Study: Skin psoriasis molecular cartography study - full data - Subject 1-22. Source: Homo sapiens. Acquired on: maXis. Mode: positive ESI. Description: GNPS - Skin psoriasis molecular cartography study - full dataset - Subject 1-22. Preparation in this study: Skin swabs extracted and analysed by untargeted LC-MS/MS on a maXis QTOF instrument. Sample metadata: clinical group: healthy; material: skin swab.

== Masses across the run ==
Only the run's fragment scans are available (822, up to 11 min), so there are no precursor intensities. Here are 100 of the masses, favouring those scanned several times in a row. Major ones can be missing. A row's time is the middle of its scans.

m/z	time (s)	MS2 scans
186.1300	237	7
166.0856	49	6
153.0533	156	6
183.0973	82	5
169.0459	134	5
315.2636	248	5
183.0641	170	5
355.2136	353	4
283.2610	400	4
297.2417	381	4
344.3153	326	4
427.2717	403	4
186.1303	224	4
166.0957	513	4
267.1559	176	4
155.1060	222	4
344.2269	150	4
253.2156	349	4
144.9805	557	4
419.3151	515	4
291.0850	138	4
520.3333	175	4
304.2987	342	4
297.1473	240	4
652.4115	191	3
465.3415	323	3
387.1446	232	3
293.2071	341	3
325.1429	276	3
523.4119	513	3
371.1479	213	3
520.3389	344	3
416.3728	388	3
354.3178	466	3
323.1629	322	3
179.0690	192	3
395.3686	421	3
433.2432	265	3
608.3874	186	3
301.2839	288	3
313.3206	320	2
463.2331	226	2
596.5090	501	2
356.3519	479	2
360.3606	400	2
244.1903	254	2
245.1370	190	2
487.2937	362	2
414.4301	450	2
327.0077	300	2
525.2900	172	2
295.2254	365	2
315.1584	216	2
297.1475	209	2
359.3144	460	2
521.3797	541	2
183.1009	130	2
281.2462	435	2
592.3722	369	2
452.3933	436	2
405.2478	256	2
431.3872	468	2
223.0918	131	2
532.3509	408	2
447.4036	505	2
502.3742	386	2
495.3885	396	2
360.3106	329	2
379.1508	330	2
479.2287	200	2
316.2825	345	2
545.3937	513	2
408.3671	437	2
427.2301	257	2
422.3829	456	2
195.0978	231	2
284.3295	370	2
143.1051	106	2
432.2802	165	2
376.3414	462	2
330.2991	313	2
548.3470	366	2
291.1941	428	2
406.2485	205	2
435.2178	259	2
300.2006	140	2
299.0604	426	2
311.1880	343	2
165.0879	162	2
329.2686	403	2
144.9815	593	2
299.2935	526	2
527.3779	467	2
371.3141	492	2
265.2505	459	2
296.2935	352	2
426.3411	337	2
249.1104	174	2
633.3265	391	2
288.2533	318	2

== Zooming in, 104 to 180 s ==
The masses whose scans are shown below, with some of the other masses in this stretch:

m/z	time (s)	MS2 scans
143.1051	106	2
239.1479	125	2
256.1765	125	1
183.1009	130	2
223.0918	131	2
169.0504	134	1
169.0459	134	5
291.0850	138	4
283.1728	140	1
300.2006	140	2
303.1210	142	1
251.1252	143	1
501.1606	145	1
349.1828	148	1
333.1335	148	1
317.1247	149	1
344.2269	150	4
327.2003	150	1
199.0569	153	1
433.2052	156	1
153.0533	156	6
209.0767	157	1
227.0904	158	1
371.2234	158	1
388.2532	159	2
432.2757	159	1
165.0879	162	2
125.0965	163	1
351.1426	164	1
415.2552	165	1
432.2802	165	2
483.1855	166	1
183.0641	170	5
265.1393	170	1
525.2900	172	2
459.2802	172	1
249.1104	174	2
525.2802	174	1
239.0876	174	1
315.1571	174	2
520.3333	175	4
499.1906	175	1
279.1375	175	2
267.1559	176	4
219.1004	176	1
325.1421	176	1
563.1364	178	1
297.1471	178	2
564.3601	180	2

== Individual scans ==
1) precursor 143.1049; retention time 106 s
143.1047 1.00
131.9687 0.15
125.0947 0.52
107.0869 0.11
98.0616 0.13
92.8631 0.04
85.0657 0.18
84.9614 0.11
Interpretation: Losses from the precursor: H2O to 125.0947. By mass alone: 85.0657 C5H9O+.

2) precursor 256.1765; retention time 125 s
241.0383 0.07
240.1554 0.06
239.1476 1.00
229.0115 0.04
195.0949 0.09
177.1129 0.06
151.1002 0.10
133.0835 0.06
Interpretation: [M+NH4]+ of C10H22O6, probably pentaethylene glycol, OCCOCCOCCOCCOCCO. This scan alone may not settle the call. Confidence 0.79.
Candidates for C10H22O6 [M+NH4]+, with the chance of each:
pentaethylene glycol, OCCOCCOCCOCCOCCO 0.79
none of these 0.21
Peak assignments:
239.1476 = C10H23O6+ (loss of NH3)
177.1129 = C8H17O4+

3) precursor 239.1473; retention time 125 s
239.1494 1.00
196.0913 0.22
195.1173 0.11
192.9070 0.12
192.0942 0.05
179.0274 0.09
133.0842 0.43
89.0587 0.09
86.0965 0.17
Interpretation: By mass alone: 89.0587 C4H9O2+, 86.0965 C5H12N+. Possible markers: 89.0587 (polyethylene glycol unit), 86.0965 (leucine or isoleucine immonium).

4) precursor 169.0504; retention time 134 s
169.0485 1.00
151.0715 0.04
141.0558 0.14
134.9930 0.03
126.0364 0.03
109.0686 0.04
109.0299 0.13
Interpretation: Ion formula C8H9O4+; adduct and structure open. This scan alone may not settle the call.

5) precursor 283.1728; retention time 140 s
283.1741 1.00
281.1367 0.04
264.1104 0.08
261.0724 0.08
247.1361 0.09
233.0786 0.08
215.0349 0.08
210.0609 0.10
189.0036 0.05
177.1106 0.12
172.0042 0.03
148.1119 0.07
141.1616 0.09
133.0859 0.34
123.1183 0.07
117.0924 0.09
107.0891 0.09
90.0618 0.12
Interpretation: Ion formula C12H27O7+; adduct and structure open. This scan alone may not settle the call.

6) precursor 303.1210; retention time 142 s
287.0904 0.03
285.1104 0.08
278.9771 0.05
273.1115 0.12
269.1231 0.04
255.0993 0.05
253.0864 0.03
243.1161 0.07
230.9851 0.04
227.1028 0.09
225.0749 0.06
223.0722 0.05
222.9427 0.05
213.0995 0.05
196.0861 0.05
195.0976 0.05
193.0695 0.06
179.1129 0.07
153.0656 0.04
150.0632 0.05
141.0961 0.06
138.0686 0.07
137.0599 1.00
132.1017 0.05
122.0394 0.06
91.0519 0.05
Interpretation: C17H19O5+; most likely C17H18O5 as [M+H]+. No structure assigned. This scan alone may not settle the call. Confidence 0.79.
Candidates for C17H18O5 [M+H]+, with the chance of each:
1,3-bis(4-hydroxy-2-methoxyphenyl)propan-1-one, COc1cc(O)ccc1CCC(=O)c1ccc(O)cc1OC 0.10
1,3-bis(2-hydroxy-4-methoxyphenyl)propan-1-one, COc1ccc(CCC(=O)c2ccc(OC)cc2O)c(O)c1 0.03
COc1ccc(CCC(=O)c2c(O)cc(C)cc2O)cc1O 0.03
none of these 0.84
Peak assignments:
285.1104 = C17H17O4+ (loss of H2O)
273.1115 = C16H17O4+ (loss of CH2O)
255.0993 = C16H15O3+ (loss of CH4O2)
225.0749 = C11H13O5+ (loss of C6H6)
137.0599 = C8H9O2+ (loss of C9H10O3)

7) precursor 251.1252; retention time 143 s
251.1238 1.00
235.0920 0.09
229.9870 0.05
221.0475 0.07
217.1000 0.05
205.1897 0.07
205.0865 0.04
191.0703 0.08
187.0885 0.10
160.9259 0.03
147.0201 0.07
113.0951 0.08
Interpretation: Best ion formula, uncertain: C12H20NaO4+. This scan alone may not settle the call.

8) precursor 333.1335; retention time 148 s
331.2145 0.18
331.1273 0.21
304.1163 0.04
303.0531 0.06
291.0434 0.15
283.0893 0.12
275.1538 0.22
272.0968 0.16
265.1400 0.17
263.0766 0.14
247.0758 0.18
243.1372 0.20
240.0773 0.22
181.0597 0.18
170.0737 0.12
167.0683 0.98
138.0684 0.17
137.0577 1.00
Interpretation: Ion formula C18H21O6+; adduct and structure open. This scan alone may not settle the call. Much of the strong signal is not assigned to this ion.

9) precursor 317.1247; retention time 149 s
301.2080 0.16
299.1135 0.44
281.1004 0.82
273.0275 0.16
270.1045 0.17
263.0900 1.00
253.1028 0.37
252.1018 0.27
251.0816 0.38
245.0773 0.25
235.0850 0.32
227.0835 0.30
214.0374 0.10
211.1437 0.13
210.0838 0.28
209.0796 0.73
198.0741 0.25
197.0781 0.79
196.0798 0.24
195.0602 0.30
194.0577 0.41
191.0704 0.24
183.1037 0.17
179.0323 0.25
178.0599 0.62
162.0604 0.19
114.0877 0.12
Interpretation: C15H17N4O4+; most likely C15H16N4O4 as [M+H]+. No structure assigned. Confidence 0.77.
Peak assignments:
299.1135 = C15H15N4O3+ (loss of H2O)
281.1004 = C15H13N4O2+ (loss of 2 H2O)
252.1018 = C14H12N4O+•
245.0773 = C12H11N3O3+•
214.0374 = C11H6N2O3+•
209.0796 = C11H13O4+ (loss of C4H4N4)
197.0781 = C8H11N3O3+•
191.0704 = C11H11O3+ (loss of C4H6N4O)
183.1037 = C13H13N+•
179.0323 = C9H7O4+ (loss of C6H10N4)
178.0599 = C8H8N3O2+ (loss of C7H9NO2)

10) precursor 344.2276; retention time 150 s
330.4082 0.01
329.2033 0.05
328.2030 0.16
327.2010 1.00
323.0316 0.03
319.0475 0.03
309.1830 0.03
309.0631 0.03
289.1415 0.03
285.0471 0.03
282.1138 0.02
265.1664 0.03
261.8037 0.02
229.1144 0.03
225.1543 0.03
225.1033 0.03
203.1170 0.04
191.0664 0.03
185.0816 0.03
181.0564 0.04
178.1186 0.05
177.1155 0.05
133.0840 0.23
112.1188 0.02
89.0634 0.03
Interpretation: Best structure, with high confidence: heptaethylene glycol, OCCOCCOCCOCCOCCOCCOCCO (C14H30O8, [M+NH4]+). This scan alone may not settle the call. Confidence 0.91.
Candidates for C14H30O8 [M+NH4]+, with the chance of each:
heptaethylene glycol, OCCOCCOCCOCCOCCOCCOCCO 0.91
none of these 0.09
Peak assignments:
327.2010 = C14H31O8+ (loss of NH3)

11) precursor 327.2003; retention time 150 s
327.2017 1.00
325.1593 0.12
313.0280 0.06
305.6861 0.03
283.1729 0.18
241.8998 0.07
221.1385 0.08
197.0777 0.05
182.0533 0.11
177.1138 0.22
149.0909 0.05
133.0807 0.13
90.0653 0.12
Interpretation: Comes out with scan 10, and together they fit one molecule, C14H30O8, as [M+NH4]+ there and [M+H]+ here. That would make the ion C14H31O8+.

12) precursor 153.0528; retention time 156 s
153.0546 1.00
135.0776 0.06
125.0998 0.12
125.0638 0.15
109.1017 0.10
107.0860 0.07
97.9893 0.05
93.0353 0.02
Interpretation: No annotation.

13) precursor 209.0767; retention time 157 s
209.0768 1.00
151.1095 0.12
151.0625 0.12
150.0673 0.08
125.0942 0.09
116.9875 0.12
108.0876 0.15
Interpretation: Best ion formula, uncertain: C9H14NaO4+. This scan alone may not settle the call.

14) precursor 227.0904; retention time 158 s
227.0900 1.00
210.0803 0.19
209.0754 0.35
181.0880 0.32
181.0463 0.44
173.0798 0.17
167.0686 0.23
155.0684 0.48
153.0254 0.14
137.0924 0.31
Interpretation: Ion formula C11H15O5+; adduct and structure open. This scan alone may not settle the call.

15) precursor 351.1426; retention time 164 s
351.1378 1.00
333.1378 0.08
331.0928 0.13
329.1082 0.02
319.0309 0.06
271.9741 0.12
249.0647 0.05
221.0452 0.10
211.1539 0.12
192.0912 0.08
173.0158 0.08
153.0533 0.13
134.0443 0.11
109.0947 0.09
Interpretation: Best ion formula, uncertain: C16H24NaO7+. Another ion of the same compound would help confirm this.

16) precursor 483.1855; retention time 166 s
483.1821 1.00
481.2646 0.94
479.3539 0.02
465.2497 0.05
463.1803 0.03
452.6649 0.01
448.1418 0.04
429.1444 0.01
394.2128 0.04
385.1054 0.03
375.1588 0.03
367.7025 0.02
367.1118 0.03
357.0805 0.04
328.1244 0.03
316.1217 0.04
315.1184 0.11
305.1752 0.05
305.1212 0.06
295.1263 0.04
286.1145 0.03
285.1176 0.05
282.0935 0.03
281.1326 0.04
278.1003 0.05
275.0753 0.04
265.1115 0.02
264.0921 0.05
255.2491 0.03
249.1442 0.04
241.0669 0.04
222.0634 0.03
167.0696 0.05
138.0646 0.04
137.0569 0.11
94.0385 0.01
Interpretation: Best ion formula, uncertain: C21H32NaO11+. Another ion of the same compound would help confirm this.

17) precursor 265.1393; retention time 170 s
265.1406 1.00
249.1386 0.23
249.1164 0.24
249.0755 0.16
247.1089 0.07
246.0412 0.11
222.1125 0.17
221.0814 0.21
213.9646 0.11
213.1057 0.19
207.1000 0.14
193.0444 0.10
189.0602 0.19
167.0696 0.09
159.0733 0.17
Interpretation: Best ion formula, uncertain: C13H22NaO4+. Another ion of the same compound would help confirm this. Much of the strong signal is not assigned to this ion.

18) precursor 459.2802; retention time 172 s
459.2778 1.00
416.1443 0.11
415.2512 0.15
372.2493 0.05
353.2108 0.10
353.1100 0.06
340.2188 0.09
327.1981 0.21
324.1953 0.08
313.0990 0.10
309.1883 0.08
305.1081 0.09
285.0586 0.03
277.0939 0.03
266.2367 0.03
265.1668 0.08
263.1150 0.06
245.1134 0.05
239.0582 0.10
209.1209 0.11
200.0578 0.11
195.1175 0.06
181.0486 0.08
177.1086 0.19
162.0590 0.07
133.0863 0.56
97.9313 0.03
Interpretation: [M+H]+ of C20H42O11, probably decaethylene glycol, OCCOCCOCCOCCOCCOCCOCCOCCOCCOCCO.

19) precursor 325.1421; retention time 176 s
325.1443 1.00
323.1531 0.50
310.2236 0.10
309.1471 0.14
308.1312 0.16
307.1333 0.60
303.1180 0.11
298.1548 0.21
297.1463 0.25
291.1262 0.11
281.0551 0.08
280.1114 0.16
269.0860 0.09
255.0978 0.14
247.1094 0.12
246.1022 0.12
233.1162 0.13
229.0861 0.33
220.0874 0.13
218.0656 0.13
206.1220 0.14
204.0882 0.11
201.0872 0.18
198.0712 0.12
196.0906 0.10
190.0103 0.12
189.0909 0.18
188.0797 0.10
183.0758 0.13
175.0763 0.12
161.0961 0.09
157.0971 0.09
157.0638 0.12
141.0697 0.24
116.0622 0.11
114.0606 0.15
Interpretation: Best ion formula, uncertain: C20H21O4+.

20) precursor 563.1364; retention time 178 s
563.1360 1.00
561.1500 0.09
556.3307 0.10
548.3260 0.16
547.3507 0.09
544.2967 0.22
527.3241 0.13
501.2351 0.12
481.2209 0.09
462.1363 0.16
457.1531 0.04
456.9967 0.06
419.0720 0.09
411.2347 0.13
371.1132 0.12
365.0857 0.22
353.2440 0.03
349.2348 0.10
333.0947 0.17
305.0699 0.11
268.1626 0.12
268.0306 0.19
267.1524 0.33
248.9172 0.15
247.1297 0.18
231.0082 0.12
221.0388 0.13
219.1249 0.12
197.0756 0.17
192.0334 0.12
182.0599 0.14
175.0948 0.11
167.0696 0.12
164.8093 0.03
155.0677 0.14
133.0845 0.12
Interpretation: Best ion formula, uncertain: C24H28NaO14+. Another ion of the same compound would help confirm this.

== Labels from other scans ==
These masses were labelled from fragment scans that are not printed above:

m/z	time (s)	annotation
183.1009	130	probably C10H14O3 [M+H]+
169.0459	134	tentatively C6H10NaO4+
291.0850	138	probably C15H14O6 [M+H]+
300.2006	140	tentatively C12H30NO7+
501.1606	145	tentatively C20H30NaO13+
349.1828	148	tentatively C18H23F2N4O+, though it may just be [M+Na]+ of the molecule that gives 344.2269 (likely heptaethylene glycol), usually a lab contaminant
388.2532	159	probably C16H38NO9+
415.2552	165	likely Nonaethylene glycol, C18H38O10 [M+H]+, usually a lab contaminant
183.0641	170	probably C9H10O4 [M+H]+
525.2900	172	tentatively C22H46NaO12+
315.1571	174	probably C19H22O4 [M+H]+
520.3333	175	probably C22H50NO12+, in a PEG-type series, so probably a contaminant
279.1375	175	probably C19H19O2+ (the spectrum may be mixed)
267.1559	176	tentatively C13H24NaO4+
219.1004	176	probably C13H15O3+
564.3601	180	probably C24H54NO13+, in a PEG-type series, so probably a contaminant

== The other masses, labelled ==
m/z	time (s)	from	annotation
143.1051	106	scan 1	unknown
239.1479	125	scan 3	unknown
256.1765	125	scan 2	likely pentaethylene glycol, C10H22O6 [M+NH4]+, usually a lab contaminant
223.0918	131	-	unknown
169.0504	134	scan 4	probably C8H9O4+
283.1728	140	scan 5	probably C12H27O7+
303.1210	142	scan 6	probably C17H18O5 [M+H]+
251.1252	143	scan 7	tentatively C12H20NaO4+
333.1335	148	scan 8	probably C18H21O6+ (the spectrum may be mixed)
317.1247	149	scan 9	probably C15H16N4O4 [M+H]+
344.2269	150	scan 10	likely heptaethylene glycol, C14H30O8 [M+NH4]+, usually a lab contaminant
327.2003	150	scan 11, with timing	probably [M+H]+ of the molecule that gives 344.2269 (likely heptaethylene glycol), usually a lab contaminant
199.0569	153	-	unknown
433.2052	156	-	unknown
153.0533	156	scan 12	unknown
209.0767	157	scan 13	tentatively C9H14NaO4+
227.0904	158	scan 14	probably C11H15O5+
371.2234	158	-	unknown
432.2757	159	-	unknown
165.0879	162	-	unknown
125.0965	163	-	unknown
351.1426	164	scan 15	tentatively C16H24NaO7+
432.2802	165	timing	probably [M+NH4]+ of the molecule that gives 415.2552 (likely Nonaethylene glycol), usually a lab contaminant
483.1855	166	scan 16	tentatively C21H32NaO11+
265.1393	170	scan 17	tentatively C13H22NaO4+ (the spectrum may be mixed)
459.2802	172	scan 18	likely decaethylene glycol, C20H42O11 [M+H]+, usually a lab contaminant
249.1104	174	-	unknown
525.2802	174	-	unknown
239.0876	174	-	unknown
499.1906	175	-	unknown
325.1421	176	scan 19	tentatively C20H21O4+
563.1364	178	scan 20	tentatively C24H28NaO14+
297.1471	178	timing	probably [M+H-H2O]+ of the molecule that gives 315.1571 (C19H22O4)

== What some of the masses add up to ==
- At 150 s, 2 masses probably come from one molecule, likely heptaethylene glycol (C14H30O8), usually a lab contaminant: 344.2269 [M+NH4]+ and 327.2003 [M+H]+.
- At 165 s, 2 masses probably come from one molecule, likely Nonaethylene glycol (C18H38O10), usually a lab contaminant: 415.2552 [M+H]+ and 432.2802 [M+NH4]+.
- At 174 s, 2 masses probably come from one molecule, C19H22O4: 315.1571 [M+H]+ and 297.1471 [M+H-H2O]+.